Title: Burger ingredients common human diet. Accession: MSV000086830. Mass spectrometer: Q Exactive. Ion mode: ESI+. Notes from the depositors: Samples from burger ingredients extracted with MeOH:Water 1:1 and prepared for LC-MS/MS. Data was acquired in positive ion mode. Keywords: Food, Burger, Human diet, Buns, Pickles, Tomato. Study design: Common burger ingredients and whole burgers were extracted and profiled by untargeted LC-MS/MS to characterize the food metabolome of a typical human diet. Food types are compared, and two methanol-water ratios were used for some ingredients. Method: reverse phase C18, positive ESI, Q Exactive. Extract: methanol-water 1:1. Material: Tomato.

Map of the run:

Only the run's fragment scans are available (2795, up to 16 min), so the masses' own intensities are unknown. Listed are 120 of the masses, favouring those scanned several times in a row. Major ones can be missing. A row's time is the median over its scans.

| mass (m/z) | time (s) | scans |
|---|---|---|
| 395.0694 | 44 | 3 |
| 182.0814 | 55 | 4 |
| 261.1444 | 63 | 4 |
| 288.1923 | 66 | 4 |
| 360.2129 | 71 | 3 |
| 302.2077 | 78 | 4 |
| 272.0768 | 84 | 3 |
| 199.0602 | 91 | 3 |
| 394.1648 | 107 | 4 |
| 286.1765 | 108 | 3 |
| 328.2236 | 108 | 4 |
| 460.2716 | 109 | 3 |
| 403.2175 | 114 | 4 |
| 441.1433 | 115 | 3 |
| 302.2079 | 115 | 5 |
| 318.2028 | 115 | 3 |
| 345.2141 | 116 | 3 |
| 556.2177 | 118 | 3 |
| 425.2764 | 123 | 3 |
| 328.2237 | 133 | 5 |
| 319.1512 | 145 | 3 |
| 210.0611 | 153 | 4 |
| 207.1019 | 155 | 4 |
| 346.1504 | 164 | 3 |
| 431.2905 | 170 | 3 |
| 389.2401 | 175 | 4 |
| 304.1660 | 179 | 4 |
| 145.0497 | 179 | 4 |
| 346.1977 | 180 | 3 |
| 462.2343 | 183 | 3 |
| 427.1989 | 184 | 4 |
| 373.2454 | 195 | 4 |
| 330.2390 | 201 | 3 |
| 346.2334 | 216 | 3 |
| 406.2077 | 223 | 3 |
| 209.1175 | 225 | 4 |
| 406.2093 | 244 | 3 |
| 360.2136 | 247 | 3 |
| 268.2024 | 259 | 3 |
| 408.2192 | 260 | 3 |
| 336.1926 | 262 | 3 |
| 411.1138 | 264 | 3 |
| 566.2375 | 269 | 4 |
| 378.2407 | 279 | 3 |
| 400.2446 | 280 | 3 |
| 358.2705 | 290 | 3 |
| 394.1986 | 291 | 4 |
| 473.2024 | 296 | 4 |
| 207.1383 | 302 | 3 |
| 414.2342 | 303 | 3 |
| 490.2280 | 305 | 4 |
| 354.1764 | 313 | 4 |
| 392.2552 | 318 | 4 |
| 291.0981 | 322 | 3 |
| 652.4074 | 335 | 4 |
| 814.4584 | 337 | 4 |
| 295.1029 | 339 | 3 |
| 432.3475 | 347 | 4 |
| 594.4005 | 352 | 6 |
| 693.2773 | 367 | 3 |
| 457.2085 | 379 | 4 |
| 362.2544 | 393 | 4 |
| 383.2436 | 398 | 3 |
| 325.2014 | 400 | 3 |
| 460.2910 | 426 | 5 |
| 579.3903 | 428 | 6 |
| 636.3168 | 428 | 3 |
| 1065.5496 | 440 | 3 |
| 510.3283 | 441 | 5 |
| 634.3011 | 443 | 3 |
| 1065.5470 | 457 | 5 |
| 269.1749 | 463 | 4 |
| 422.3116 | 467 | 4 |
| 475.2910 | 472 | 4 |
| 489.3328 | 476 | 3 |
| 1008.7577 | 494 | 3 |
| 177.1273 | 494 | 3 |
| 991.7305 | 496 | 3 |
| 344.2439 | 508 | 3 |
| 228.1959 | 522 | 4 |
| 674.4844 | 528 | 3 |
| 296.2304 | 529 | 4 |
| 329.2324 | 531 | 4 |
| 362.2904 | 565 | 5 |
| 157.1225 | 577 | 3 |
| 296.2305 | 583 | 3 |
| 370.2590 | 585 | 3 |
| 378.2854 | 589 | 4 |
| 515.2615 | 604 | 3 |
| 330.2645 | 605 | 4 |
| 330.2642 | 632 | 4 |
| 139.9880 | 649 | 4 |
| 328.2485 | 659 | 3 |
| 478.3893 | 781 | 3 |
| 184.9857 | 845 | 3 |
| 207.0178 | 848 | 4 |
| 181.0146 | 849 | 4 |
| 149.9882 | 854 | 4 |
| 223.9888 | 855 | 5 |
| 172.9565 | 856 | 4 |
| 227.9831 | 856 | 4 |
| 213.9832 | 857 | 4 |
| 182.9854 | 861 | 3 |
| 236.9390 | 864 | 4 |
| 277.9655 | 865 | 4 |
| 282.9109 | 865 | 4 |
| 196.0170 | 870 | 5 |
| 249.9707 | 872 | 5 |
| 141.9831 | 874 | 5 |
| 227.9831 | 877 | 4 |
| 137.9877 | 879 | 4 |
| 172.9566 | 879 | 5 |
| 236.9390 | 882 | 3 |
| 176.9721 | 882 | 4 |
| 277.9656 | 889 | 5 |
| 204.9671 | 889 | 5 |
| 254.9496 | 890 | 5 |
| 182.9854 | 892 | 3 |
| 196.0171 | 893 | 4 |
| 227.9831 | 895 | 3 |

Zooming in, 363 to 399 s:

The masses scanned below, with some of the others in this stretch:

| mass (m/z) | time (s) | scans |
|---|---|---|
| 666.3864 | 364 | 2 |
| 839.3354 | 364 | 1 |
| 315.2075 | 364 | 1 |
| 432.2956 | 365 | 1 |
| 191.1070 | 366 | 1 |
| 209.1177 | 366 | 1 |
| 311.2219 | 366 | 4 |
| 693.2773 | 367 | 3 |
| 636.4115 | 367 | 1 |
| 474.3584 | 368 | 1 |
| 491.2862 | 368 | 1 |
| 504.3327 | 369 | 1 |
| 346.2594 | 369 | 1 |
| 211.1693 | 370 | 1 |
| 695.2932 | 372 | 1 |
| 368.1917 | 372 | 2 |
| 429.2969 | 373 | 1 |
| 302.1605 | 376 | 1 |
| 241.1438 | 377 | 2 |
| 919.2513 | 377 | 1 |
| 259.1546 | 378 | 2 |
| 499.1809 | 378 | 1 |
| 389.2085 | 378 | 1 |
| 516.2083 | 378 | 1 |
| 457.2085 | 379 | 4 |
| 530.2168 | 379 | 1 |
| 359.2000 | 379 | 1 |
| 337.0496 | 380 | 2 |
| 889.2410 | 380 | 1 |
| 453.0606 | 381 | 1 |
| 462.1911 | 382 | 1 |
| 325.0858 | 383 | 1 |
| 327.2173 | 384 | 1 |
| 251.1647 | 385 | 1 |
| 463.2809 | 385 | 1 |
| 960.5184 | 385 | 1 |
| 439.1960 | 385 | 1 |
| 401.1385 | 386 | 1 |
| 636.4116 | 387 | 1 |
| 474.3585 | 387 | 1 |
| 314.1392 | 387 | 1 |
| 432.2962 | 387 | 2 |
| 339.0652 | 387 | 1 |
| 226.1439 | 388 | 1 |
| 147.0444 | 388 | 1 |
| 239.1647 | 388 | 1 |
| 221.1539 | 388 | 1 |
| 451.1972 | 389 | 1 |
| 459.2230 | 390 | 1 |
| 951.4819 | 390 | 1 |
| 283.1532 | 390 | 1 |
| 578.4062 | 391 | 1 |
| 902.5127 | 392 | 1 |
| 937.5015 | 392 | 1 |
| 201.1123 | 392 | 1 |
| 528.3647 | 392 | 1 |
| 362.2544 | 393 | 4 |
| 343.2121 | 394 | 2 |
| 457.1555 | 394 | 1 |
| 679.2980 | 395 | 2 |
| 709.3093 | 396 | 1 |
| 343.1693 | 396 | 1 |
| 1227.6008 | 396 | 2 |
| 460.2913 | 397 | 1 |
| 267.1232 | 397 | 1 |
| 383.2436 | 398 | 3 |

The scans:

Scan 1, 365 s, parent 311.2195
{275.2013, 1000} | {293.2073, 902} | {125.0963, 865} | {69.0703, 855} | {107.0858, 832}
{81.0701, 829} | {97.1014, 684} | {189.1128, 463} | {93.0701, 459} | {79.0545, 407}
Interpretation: Ion formula probably C16H32NaO4+. The call may need more than this one scan.
Assigned peaks:
- 189.1128: C9H17O4+
- 125.0963: C8H13O+
- 107.0858: C8H11+
- 97.1014: C7H13+
- 93.0701: C7H9+
- 81.0701: C6H9+
- 79.0545: C6H7+
- 69.0703: C5H9+

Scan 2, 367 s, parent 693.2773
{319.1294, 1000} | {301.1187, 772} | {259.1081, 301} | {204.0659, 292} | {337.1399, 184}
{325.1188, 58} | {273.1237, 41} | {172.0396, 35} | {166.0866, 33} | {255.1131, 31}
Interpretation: Ion formula probably C35H41N4O11+.
Assigned peaks:
- 337.1399: C16H21N2O6+
- 325.1188: C18H17N2O4+
- 319.1294: C16H19N2O5+
- 301.1187: C16H17N2O4+
- 273.1237: C15H17N2O3+
- 259.1081: C14H15N2O3+
- 204.0659: C11H10NO3+

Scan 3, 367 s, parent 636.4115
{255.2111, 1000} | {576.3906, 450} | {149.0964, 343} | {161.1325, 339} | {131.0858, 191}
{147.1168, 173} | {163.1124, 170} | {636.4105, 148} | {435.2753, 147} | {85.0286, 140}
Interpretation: Likely formula C35H57NO9 ([M+H]+, ion C35H58NO9+).
Candidates for C35H57NO9 [M+H]+, with the chance of each:
- CC(=O)OC1CC(C)CNC12OC1CC3C4CCC5CC(OC6OC(CO)C(O)C(O)C6O)CCC5(C)C4CCC3(C)C1C2C (in silico), p=0.18
- not listed, p=0.82
Assigned peaks:
- 636.4105: C35H58NO9+ precursor
- 576.3906: C33H54NO7+
- 435.2753: C25H39O6+
- 255.2111: C19H27+
- 163.1124: C11H15O+
- 161.1325: C12H17+
- 149.0964: C10H13O+
- 147.1168: C11H15+
- 131.0858: C10H11+
- 85.0286: C4H5O2+

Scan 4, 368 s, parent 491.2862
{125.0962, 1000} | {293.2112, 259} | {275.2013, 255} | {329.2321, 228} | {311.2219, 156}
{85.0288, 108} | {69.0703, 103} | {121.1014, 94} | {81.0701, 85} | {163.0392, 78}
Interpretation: Ion formula probably C24H43O10+.
Assigned peaks:
- 329.2321: C18H33O5+
- 311.2219: C18H31O4+
- 293.2112: C18H29O3+
- 163.0392: C9H7O3+
- 125.0962: C8H13O+
- 121.1014: C9H13+
- 85.0288: C4H5O2+
- 81.0701: C6H9+
- 69.0703: C5H9+

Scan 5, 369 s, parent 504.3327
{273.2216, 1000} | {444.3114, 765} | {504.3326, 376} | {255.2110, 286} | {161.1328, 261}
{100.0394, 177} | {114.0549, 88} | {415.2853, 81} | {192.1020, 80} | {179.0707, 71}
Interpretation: Likely formula C29H45NO6 ([M+H]+, ion C29H46NO6+). Class: Steroids and steroid derivatives.
Candidates for C29H45NO6 [M+H]+, with the chance of each:
- CC(=O)OC1CC(C(=O)O)CNC12OC1CC3C4CCC5CC(O)CCC5(C)C4CCC3(C)C1C2C (in silico), p=0.11
- not listed, p=0.89
Assigned peaks:
- 504.3326: C29H46NO6+ precursor
- 444.3114: C27H42NO4+
- 415.2853: C26H39O4+
- 273.2216: C19H29O+
- 255.2110: C19H27+
- 192.1020: C11H14NO2+
- 179.0707: C10H11O3+
- 161.1328: C12H17+
- 114.0549: C5H8NO2+
- 100.0394: C4H6NO2+

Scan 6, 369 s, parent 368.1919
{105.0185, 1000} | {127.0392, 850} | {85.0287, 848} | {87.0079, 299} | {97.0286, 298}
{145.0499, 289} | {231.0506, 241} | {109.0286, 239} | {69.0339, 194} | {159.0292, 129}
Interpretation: Likely formula C15H26O9 ([M+NH4]+, ion C15H30NO9+).
Candidates for C15H26O9 [M+NH4]+, with the chance of each:
- CCCCCCOC1OC(COC(=O)CC(=O)O)C(O)C(O)C1O (in silico), p=0.18
- not listed, p=0.82
Assigned peaks:
- 159.0292: C6H7O5+
- 145.0499: C6H9O4+
- 127.0392: C6H7O3+
- 109.0286: C6H5O2+
- 105.0185: C3H5O4+
- 97.0286: C5H5O2+
- 87.0079: C3H3O3+
- 85.0287: C4H5O2+
- 69.0339: C4H5O+

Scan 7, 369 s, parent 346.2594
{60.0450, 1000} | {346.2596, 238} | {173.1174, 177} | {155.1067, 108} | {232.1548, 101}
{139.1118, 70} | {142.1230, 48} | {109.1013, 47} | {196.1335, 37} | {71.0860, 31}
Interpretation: Candidate ion formulas, none certain: C18H36NO5+, score 0.78. Assuming C18H36NO5+: fragment formulas: 232.1548 C11H22NO4+, 173.1174 C9H17O3+, 155.1067 C9H15O2+, 142.1230 C8H16NO+, 139.1118 C9H15O+, 109.1013 C8H13+, 60.0450 C2H6NO+. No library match.

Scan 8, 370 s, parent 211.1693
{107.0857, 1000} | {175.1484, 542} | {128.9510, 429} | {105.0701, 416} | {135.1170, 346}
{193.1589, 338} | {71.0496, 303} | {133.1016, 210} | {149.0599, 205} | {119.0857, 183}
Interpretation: Likely formula C13H22O2 ([M+H]+, ion C13H23O2+).
Candidates for C13H22O2 [M+H]+, with the chance of each:
- CC(=O)CCC=C(C)CCC(=O)C(C)C (in silico), p=0.09
- C=C1CCC(O)C(C)(C)C1CCC(C)=O, p=0.07
- 4-(4-hydroxy-2,6,6-trimethylcyclohexen-1-yl)butan-2-one, CC(=O)CCC1=C(C)CC(O)CC1(C)C, p=0.04
- not listed, p=0.80
Assigned peaks:
- 193.1589: C13H21O+
- 175.1484: C13H19+
- 135.1170: C10H15+
- 133.1016: C10H13+
- 107.0857: C8H11+
- 105.0701: C8H9+
- 71.0496: C4H7O+

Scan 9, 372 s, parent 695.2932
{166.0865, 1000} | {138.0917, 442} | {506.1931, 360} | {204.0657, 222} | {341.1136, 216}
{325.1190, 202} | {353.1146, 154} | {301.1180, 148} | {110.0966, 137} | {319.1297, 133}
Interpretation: Likely formula C35H42N4O11 ([M+H]+, ion C35H43N4O11+).
Assigned peaks:
- 506.1931: C27H28N3O7+
- 353.1146: C19H17N2O5+
- 341.1136: C18H17N2O5+
- 325.1190: C18H17N2O4+
- 319.1297: C16H19N2O5+
- 301.1180: C16H17N2O4+
- 204.0657: C11H10NO3+
- 166.0865: C9H12NO2+
- 138.0917: C8H12NO+
- 110.0966: C7H12N+

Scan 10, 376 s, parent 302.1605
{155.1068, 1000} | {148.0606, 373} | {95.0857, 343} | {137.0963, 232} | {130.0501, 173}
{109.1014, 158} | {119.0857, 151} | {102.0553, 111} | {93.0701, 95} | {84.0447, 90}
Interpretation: Likely formula C14H23NO6 ([M+H]+, ion C14H24NO6+).
Assigned peaks:
- 155.1068: C9H15O2+
- 148.0606: C5H10NO4+
- 137.0963: C9H13O+
- 130.0501: C5H8NO3+
- 119.0857: C9H11+
- 109.1014: C8H13+
- 102.0553: C4H8NO2+
- 95.0857: C7H11+
- 93.0701: C7H9+
- 84.0447: C4H6NO+

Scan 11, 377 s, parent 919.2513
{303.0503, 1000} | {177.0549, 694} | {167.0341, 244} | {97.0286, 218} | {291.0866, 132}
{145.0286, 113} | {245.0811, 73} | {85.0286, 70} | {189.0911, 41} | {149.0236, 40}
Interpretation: The ion is C42H47O23+.
Assigned peaks:
- 303.0503: C15H11O7+
- 291.0866: C15H15O6+
- 245.0811: C14H13O4+
- 189.0911: C12H13O2+
- 177.0549: C10H9O3+
- 167.0341: C8H7O4+
- 149.0236: C8H5O3+
- 145.0286: C9H5O2+
- 97.0286: C5H5O2+
- 85.0286: C4H5O2+

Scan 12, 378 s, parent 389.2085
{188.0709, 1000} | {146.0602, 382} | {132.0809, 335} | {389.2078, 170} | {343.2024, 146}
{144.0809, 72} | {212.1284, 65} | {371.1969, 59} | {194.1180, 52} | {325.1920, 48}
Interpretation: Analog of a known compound (CCC(C)C(NC(Cc1c[nH]c2ccccc12)C(=O)O)C(=O)O); mass difference +70.0419, +C4H6O. Ion C21H29N2O5+, neutral C21H28N2O5.
Assigned peaks:
- 389.2078: C21H29N2O5+ precursor
- 343.2024: C20H27N2O3+
- 212.1284: C11H18NO3+
- 188.0709: C11H10NO2+
- 146.0602: C9H8NO+
- 144.0809: C10H10N+
- 132.0809: C9H10N+

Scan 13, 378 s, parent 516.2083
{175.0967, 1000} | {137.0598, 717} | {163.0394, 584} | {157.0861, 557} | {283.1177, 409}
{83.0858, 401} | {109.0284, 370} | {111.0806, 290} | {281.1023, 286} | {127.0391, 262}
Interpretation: Likely formula C23H30O12 ([M+NH4]+, ion C23H34NO12+).
Assigned peaks:
- 283.1177: C14H19O6+
- 281.1023: C14H17O6+
- 175.0967: C8H15O4+
- 163.0394: C9H7O3+
- 157.0861: C8H13O3+
- 137.0598: C8H9O2+
- 127.0391: C6H7O3+
- 111.0806: C7H11O+
- 109.0284: C6H5O2+
- 83.0858: C6H11+

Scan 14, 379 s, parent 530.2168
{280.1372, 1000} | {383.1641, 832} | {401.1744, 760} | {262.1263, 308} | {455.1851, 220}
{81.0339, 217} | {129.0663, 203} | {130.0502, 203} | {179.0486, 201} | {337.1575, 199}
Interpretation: Ion formula probably C23H36N3O9S+. Class: Carboxylic acids and derivatives.
Assigned peaks:
- 455.1851: C21H31N2O7S+
- 401.1744: C18H29N2O6S+
- 383.1641: C18H27N2O5S+
- 337.1575: C17H25N2O3S+
- 280.1372: C15H22NO2S+
- 262.1263: C15H20NOS+
- 130.0502: C5H8NO3+
- 129.0663: C5H9N2O2+
- 81.0339: C5H5O+

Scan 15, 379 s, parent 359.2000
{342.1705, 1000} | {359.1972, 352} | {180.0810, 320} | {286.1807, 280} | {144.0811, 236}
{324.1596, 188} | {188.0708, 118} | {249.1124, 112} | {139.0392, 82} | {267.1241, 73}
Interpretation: Fragments with one fitting formula: 144.0811 C10H10N+, 139.0392 C7H7O3+. No formula scored well. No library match.

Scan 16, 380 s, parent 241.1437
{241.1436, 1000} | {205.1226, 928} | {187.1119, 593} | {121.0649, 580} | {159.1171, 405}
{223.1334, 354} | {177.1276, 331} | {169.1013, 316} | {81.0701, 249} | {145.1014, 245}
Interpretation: The ion is C13H21O4+.
Assigned peaks:
- 241.1436: C13H21O4+ precursor
- 223.1334: C13H19O3+
- 205.1226: C13H17O2+
- 187.1119: C13H15O+
- 177.1276: C12H17O+
- 169.1013: C13H13+
- 159.1171: C12H15+
- 145.1014: C11H13+
- 121.0649: C8H9O+
- 81.0701: C6H9+

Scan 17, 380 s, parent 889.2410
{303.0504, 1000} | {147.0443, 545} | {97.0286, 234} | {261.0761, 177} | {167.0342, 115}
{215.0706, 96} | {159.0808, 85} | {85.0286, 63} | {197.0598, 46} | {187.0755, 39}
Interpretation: The ion is C41H45O22+.
Assigned peaks:
- 303.0504: C15H11O7+
- 261.0761: C14H13O5+
- 215.0706: C13H11O3+
- 197.0598: C13H9O2+
- 167.0342: C8H7O4+
- 159.0808: C11H11O+
- 147.0443: C9H7O2+
- 97.0286: C5H5O2+
- 85.0286: C4H5O2+

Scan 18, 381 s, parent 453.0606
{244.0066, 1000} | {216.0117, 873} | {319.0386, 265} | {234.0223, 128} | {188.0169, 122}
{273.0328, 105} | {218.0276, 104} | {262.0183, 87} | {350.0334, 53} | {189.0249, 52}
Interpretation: Candidate ion formulas, none certain: C18H17N2O10S+, score 0.65. If right, neutral C18H16N2O10S, [M+H]+. Assuming C18H17N2O10S+: assigned product ions: 350.0334 C15H12NO7S+, 319.0386 C14H11N2O5S+, 273.0328 C13H9N2O3S+, 234.0223 C11H8NO3S+, 218.0276 C11H8NO2S+, 216.0117 C11H6NO2S+, 188.0169 C10H6NOS+. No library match.

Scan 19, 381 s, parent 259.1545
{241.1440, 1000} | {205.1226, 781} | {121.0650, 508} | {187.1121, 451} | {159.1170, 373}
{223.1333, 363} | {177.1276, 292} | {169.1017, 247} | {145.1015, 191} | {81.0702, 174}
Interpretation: Likely formula C13H22O5 ([M+H]+, ion C13H23O5+).
Candidates for C13H22O5 [M+H]+, with the chance of each:
- O=C(O)CCCCCCCCC(=O)CCC(=O)O (in silico), p=0.12
- 7-oxotridecanedioic acid, O=C(O)CCCCCC(=O)CCCCCC(=O)O, p=0.04
- not listed, p=0.84
Assigned peaks:
- 241.1440: C13H21O4+
- 223.1333: C13H19O3+
- 205.1226: C13H17O2+
- 187.1121: C13H15O+
- 177.1276: C12H17O+
- 169.1017: C13H13+
- 159.1170: C12H15+
- 145.1015: C11H13+
- 121.0650: C8H9O+
- 81.0702: C6H9+

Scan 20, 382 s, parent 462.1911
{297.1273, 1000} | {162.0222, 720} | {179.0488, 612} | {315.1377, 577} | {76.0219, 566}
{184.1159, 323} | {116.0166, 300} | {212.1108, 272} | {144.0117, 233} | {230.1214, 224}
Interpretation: Likely formula C19H31N3O8S ([M+H]+, ion C19H32N3O8S+). Class: Carboxylic acids and derivatives.
Candidates for C19H31N3O8S [M+H]+, with the chance of each:
- CCCCCC(O)C=C(C=O)NC(CCC(=O)NC(CS)C(=O)NCC(=O)O)C(=O)O, p=0.19
- not listed, p=0.81
Assigned peaks:
- 315.1377: C14H23N2O4S+
- 297.1273: C14H21N2O3S+
- 230.1214: C11H20NO2S+
- 212.1108: C11H18NOS+
- 184.1159: C10H18NS+
- 162.0222: C5H8NO3S+
- 144.0117: C5H6NO2S+
- 116.0166: C4H6NOS+
- 76.0219: C2H6NS+

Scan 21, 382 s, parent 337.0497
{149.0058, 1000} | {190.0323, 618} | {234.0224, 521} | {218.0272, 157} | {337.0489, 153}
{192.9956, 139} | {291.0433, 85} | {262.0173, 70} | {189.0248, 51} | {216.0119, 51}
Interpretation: Likely formula C14H12N2O6S ([M+H]+, ion C14H13N2O6S+).
Assigned peaks:
- 337.0489: C14H13N2O6S+ precursor
- 291.0433: C13H11N2O4S+
- 262.0173: C12H8NO4S+
- 234.0224: C11H8NO3S+
- 218.0272: C11H8NO2S+
- 216.0119: C11H6NO2S+
- 192.9956: C9H5O3S+
- 190.0323: C10H8NOS+
- 149.0058: C8H5OS+

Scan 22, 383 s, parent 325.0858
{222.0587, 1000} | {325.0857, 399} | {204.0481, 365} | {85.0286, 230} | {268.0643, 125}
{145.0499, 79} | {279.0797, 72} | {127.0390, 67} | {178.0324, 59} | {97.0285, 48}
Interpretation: Likely formula C14H16N2O5S ([M+H]+, ion C14H17N2O5S+).
Assigned peaks:
- 325.0857: C14H17N2O5S+ precursor
- 279.0797: C13H15N2O3S+
- 268.0643: C12H14NO4S+
- 222.0587: C11H12NO2S+
- 204.0481: C11H10NOS+
- 178.0324: C9H8NOS+
- 145.0499: C6H9O4+
- 127.0390: C6H7O3+
- 97.0285: C5H5O2+
- 85.0286: C4H5O2+

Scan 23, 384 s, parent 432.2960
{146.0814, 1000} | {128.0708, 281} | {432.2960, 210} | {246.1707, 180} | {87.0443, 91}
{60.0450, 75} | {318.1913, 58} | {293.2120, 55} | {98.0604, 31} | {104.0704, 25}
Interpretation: Ion formula probably C22H42NO7+.
Assigned peaks:
- 432.2960: C22H42NO7+ precursor
- 318.1913: C15H28NO6+
- 246.1707: C12H24NO4+
- 146.0814: C6H12NO3+
- 128.0708: C6H10NO2+
- 87.0443: C4H7O2+
- 60.0450: C2H6NO+

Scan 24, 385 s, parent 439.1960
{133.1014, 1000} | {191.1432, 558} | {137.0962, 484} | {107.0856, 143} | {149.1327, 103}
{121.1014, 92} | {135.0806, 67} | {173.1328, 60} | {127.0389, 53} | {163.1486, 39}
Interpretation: The ion is C22H31O9+.
Assigned peaks:
- 191.1432: C13H19O+
- 173.1328: C13H17+
- 149.1327: C11H17+
- 137.0962: C9H13O+
- 135.0806: C9H11O+
- 133.1014: C10H13+
- 127.0389: C6H7O3+
- 121.1014: C9H13+
- 107.0856: C8H11+

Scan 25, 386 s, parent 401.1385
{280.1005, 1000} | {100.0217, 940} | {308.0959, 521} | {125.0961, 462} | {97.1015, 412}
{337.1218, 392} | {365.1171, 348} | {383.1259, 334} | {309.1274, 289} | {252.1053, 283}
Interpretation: Ion formula probably C17H25N2O7S+.
Assigned peaks:
- 365.1171: C17H21N2O5S+
- 337.1218: C16H21N2O4S+
- 309.1274: C15H21N2O3S+
- 308.0959: C15H18NO4S+
- 280.1005: C14H18NO3S+
- 252.1053: C13H18NO2S+
- 125.0961: C8H13O+
- 100.0217: C4H6NS+
- 97.1015: C7H13+

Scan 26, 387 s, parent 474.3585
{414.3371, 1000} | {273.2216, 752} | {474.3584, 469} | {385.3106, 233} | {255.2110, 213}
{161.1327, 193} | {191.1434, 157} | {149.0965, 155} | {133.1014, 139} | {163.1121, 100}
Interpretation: The ion is C29H48NO4+.
Assigned peaks:
- 474.3584: C29H48NO4+ precursor
- 414.3371: C27H44NO2+
- 385.3106: C26H41O2+
- 273.2216: C19H29O+
- 255.2110: C19H27+
- 191.1434: C13H19O+
- 163.1121: C11H15O+
- 161.1327: C12H17+
- 149.0965: C10H13O+
- 133.1014: C10H13+

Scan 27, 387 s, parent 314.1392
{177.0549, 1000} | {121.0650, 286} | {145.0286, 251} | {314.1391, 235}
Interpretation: The ion is C18H20NO4+. Class: Phenols.
Assigned peaks:
- 314.1391: C18H20NO4+ precursor
- 177.0549: C10H9O3+
- 145.0286: C9H5O2+
- 121.0650: C8H9O+

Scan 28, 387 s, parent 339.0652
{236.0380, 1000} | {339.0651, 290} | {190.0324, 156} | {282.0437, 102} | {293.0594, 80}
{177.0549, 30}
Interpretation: Likely formula C14H14N2O6S ([M+H]+, ion C14H15N2O6S+). Class: Carboxylic acids and derivatives.
Assigned peaks:
- 339.0651: C14H15N2O6S+ precursor
- 293.0594: C13H13N2O4S+
- 282.0437: C12H12NO5S+
- 236.0380: C11H10NO3S+
- 190.0324: C10H8NOS+

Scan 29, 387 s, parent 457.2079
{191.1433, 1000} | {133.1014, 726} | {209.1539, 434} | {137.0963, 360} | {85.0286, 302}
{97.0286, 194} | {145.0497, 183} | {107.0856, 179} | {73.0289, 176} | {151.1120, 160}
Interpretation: Likely formula C22H32O10 ([M+H]+, ion C22H33O10+). Class: Fatty Acyls.
Candidates for C22H32O10 [M+H]+, with the chance of each:
- CC1=CC(=O)CC(C)(C)C1C=CC(C)OC1OC(COC(=O)CC(=O)O)C(O)C(O)C1O (in silico), p=0.19
- not listed, p=0.81
Assigned peaks:
- 209.1539: C13H21O2+
- 191.1433: C13H19O+
- 151.1120: C10H15O+
- 145.0497: C6H9O4+
- 137.0963: C9H13O+
- 133.1014: C10H13+
- 107.0856: C8H11+
- 97.0286: C5H5O2+
- 85.0286: C4H5O2+
- 73.0289: C3H5O2+

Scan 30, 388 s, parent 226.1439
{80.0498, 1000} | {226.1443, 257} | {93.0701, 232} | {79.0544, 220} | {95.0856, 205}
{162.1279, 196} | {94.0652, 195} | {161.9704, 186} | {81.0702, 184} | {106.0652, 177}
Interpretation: Likely formula C12H19NO3 ([M+H]+, ion C12H20NO3+).
Assigned peaks:
- 226.1443: C12H20NO3+ precursor
- 162.1279: C11H16N+
- 106.0652: C7H8N+
- 95.0856: C7H11+
- 94.0652: C6H8N+
- 93.0701: C7H9+
- 81.0702: C6H9+
- 80.0498: C5H6N+
- 79.0544: C6H7+

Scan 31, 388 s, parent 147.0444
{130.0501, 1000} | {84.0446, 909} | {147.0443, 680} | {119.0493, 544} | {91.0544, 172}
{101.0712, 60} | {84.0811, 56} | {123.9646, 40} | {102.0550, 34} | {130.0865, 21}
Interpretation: The ion is C9H7O2+. Much of the strong signal is not assigned to this ion.

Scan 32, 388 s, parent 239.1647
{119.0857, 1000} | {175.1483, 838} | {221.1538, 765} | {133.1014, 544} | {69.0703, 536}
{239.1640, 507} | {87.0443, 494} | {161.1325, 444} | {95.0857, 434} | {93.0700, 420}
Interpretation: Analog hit: 5-hydroxyculmorin | CC1(C)C(O)CCC2(C)C3C(O)CC2(C)C(O)C31 | [M+H-H2O]+ | delta +1.9793 | +O -CH2. Ion formula C14H23O3+. The scaffold is a hypothesis.
Assigned peaks:
- 239.1640: C14H23O3+ precursor
- 221.1538: C14H21O2+
- 175.1483: C13H19+
- 161.1325: C12H17+
- 133.1014: C10H13+
- 119.0857: C9H11+
- 95.0857: C7H11+
- 93.0700: C7H9+
- 87.0443: C4H7O2+
- 69.0703: C5H9+

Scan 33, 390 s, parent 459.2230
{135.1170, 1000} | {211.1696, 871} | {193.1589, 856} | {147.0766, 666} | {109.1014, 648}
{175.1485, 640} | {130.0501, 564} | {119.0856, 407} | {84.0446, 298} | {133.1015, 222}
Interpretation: Tentatively CC1=CC(=O)CC(C)(C)C1CCC(C)OC1OC(COC(=O)CC(=O)O)C(O)C(O)C1O or a related isomer (C22H34O10, [M+H]+).
Assigned peaks:
- 211.1696: C13H23O2+
- 193.1589: C13H21O+
- 175.1485: C13H19+
- 135.1170: C10H15+
- 133.1015: C10H13+
- 119.0856: C9H11+
- 109.1014: C8H13+

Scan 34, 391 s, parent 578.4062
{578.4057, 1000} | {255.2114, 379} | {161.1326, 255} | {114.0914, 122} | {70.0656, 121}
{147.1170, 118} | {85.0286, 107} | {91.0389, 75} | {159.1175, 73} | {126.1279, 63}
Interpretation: Likely formula C33H55NO7 ([M+H]+, ion C33H56NO7+).
Candidates for C33H55NO7 [M+H]+, with the chance of each:
- CC1CCC2(NC1)OC1CC3C4CCC5CC(OC6OC(CO)C(O)C(O)C6O)CCC5(C)C4CCC3(C)C1C2C, p=0.46
- not listed, p=0.54
Assigned peaks:
- 578.4057: C33H56NO7+ precursor
- 255.2114: C19H27+
- 161.1326: C12H17+
- 159.1175: C12H15+
- 147.1170: C11H15+
- 126.1279: C8H16N+
- 114.0914: C6H12NO+
- 91.0389: C3H7O3+
- 85.0286: C4H5O2+
- 70.0656: C4H8N+

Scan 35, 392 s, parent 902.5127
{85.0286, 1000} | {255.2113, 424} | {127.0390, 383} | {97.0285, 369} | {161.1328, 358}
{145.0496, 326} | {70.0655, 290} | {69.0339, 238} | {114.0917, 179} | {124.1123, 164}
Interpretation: Likely formula C45H75NO17 ([M+H]+, ion C45H76NO17+). Class: Steroids and steroid derivatives.
Candidates for C45H75NO17 [M+H]+, with the chance of each:
- CC1CCC2(NC1)OC1CC3C4CCC5CC(OC6OC(CO)C(OC7OC(CO)C(O)C(O)C7OC7OC(CO)C(O)C(O)C7O)C(O)C6O)CCC5(C)C4CCC3(C)C1C2C, p=0.27
- CC1CCC2(NC1)OC1CC3C4CCC5CC(OC6OC(CO)C(O)C(OC7OC(CO)C(O)C(O)C7O)C6OC6OC(CO)C(O)C(O)C6O)CCC5(C)C4CCC3(C)C1C2C (in silico), p=0.05
- not listed, p=0.68
Assigned peaks:
- 255.2113: C19H27+
- 161.1328: C12H17+
- 145.0496: C6H9O4+
- 127.0390: C6H7O3+
- 124.1123: C8H14N+
- 114.0917: C6H12NO+
- 97.0285: C5H5O2+
- 85.0286: C4H5O2+
- 70.0655: C4H8N+
- 69.0339: C4H5O+

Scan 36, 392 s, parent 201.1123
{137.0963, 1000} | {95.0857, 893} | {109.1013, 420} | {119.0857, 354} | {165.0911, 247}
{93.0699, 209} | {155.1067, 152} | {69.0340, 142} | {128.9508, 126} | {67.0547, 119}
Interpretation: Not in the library, but it fragments like Azelaic acid (O=C(O)CCCCCCCC(=O)O) offset by +12.0000 = +C. That gives C10H16O4 ([M+H]+). The link is tentative.
Assigned peaks:
- 165.0911: C10H13O2+
- 155.1067: C9H15O2+
- 137.0963: C9H13O+
- 119.0857: C9H11+
- 109.1013: C8H13+
- 95.0857: C7H11+
- 93.0699: C7H9+
- 69.0340: C4H5O+
- 67.0547: C5H7+

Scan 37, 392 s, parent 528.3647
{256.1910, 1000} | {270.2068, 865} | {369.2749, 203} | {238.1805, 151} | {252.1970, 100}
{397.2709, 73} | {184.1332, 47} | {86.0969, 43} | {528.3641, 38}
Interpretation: Candidate ion formulas, none certain: C27H50N3O7+, score 0.26. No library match.

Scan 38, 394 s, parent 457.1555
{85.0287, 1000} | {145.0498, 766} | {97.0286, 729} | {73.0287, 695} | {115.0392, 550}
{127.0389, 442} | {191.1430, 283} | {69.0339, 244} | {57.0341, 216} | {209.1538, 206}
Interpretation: The ion is C17H29O14+.
Assigned peaks:
- 209.1538: C13H21O2+
- 191.1430: C13H19O+
- 145.0498: C6H9O4+
- 127.0389: C6H7O3+
- 115.0392: C5H7O3+
- 97.0286: C5H5O2+
- 85.0287: C4H5O2+
- 73.0287: C3H5O2+
- 69.0339: C4H5O+
- 57.0341: C3H5O+

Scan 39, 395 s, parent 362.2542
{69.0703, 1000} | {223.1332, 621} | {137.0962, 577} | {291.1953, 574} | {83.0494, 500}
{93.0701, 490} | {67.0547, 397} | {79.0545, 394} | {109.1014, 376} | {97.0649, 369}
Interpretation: Likely formula C18H32O6 ([M+NH4]+, ion C18H36NO6+).
Candidates for C18H32O6 [M+NH4]+, with the chance of each:
- delta14-9-PhytoF, CCC(O)C=CC(O)C1CC(O)C(CCCCCCCC(=O)O)O1, p=0.05
- delta10-13-PhytoF, CCC1OC(C(O)C=CC(O)CCCCCCCC(=O)O)CC1O, p=0.04
- delta14-10-PhytoF, CCC(O)C=CC1OC(C(O)CCCCCCCC(=O)O)CC1O, p=0.04
- FA 18:2+4O, CCC(O)C1CC(O)C(C=CC(O)CCCCCCCC(=O)O)O1, p=0.03
- not listed, p=0.84
Assigned peaks:
- 291.1953: C18H27O3+
- 137.0962: C9H13O+
- 109.1014: C8H13+
- 97.0649: C6H9O+
- 93.0701: C7H9+
- 83.0494: C5H7O+
- 79.0545: C6H7+
- 69.0703: C5H9+
- 67.0547: C5H7+

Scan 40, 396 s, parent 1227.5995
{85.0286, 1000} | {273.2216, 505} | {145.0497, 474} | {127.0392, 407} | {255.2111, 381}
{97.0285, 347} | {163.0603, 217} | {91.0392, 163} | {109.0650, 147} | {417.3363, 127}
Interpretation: The ion is C57H95O28+.
Assigned peaks:
- 417.3363: C27H45O3+
- 273.2216: C19H29O+
- 255.2111: C19H27+
- 163.0603: C6H11O5+
- 145.0497: C6H9O4+
- 127.0392: C6H7O3+
- 109.0650: C7H9O+
- 97.0285: C5H5O2+
- 91.0392: C3H7O3+
- 85.0286: C4H5O2+

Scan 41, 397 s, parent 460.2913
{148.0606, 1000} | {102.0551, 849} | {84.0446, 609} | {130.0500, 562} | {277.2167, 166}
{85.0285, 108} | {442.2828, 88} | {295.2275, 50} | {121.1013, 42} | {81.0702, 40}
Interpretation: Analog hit: 3-hydroxyhexadecanoyl glutamic acid | CCCCCCCCCCCCCC(O)CC(=O)NC(CCC(=O)O)C(=O)O | [M+H]+ | delta +58.0055 | +C2H2O2. Ion C23H42NO8+, neutral C23H41NO8. The formula is firmer than the structure.
Assigned peaks:
- 295.2275: C18H31O3+
- 277.2167: C18H29O2+
- 148.0606: C5H10NO4+
- 130.0500: C5H8NO3+
- 121.1013: C9H13+
- 102.0551: C4H8NO2+
- 85.0285: C4H5O2+
- 84.0446: C4H6NO+
- 81.0702: C6H9+

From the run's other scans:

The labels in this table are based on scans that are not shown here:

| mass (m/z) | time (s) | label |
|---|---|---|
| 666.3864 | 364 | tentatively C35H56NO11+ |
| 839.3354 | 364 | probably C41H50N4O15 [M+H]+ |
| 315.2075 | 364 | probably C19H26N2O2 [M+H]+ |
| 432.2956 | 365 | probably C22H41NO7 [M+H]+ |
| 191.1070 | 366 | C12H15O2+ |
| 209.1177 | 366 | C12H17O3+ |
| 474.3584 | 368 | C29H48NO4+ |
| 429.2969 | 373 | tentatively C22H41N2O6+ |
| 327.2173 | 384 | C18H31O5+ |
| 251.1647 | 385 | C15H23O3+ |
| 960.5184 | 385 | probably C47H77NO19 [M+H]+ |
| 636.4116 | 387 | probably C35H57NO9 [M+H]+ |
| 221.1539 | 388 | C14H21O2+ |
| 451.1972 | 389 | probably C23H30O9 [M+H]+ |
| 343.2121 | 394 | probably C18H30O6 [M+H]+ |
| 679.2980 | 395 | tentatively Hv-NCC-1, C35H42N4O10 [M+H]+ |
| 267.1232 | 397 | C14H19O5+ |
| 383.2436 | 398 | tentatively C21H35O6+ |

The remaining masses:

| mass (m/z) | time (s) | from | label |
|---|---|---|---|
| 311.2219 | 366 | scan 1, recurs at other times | tentatively C16H32NaO4+ (perhaps background, or a peak's tail) |
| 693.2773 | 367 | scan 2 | tentatively C35H41N4O11+ |
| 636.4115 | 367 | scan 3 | probably C35H57NO9 [M+H]+ |
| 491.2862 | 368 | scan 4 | tentatively C24H43O10+ |
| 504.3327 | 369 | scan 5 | probably C29H45NO6 [M+H]+ |
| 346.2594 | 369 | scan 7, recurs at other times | no label (perhaps background, or a peak's tail) |
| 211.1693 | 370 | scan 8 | probably C13H22O2 [M+H]+ |
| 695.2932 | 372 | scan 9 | probably C35H42N4O11 [M+H]+ |
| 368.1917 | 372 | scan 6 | probably C15H26O9 [M+NH4]+ |
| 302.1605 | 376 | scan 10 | probably C14H23NO6 [M+H]+ |
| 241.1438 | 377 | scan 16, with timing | probably [M+H-H2O]+ of the molecule that gives 259.1546 (C13H22O5) |
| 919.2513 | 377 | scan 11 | C42H47O23+ |
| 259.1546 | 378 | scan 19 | probably C13H22O5 [M+H]+ |
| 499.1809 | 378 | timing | probably [M+H]+ of the molecule that gives 516.2083 (C23H30O12) |
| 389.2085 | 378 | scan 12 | C21H29N2O5+ |
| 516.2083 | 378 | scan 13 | probably C23H30O12 [M+NH4]+ |
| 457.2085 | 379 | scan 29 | probably C22H32O10 [M+H]+ |
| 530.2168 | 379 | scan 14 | tentatively C23H36N3O9S+ |
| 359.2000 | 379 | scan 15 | no label |
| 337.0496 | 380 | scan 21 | probably C14H12N2O6S [M+H]+ |
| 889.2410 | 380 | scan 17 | C41H45O22+ |
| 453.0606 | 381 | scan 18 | no label |
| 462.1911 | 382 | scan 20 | probably C19H31N3O8S [M+H]+ |
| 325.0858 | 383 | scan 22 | probably C14H16N2O5S [M+H]+ |
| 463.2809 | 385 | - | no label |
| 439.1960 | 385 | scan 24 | C22H31O9+ |
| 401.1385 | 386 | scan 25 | tentatively C17H25N2O7S+ |
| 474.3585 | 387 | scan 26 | C29H48NO4+ |
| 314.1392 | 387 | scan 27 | C18H20NO4+ |
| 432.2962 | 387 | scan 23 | tentatively C22H42NO7+ |
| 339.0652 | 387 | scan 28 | probably C14H14N2O6S [M+H]+ |
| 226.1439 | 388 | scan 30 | probably C12H19NO3 [M+H]+ |
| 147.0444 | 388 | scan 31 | probably C9H7O2+ (the spectrum may be mixed) |
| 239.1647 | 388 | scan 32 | C14H23O3+ |
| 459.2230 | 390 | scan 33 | tentatively CC1=CC(=O)CC(C)(C)C1CCC(C)OC1OC(COC(=O)CC(=O)O)C(O)C(O)C1O or an isomer, C22H34O10 [M+H]+ |
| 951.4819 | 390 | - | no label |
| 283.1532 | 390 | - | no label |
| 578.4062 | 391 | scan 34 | probably C33H55NO7 [M+H]+ |
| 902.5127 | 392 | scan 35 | probably C45H75NO17 [M+H]+ |
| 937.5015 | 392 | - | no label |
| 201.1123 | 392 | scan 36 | probably C10H16O4 [M+H]+ |
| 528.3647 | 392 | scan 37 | no label |
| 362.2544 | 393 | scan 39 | probably C18H32O6 [M+NH4]+ |
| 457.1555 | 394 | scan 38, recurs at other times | C17H29O14+ (perhaps background, or a peak's tail) |
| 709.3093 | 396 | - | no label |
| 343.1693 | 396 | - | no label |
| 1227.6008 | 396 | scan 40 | C57H95O28+ |
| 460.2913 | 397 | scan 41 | probably C23H41NO8 [M+H]+ |

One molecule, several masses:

- At 378 s, 2 masses probably come from one molecule, C13H22O5: 259.1546 [M+H]+ and 241.1438 [M+H-H2O]+.
- At 378 s, 2 masses probably come from one molecule, C23H30O12: 516.2083 [M+NH4]+ and 499.1809 [M+H]+.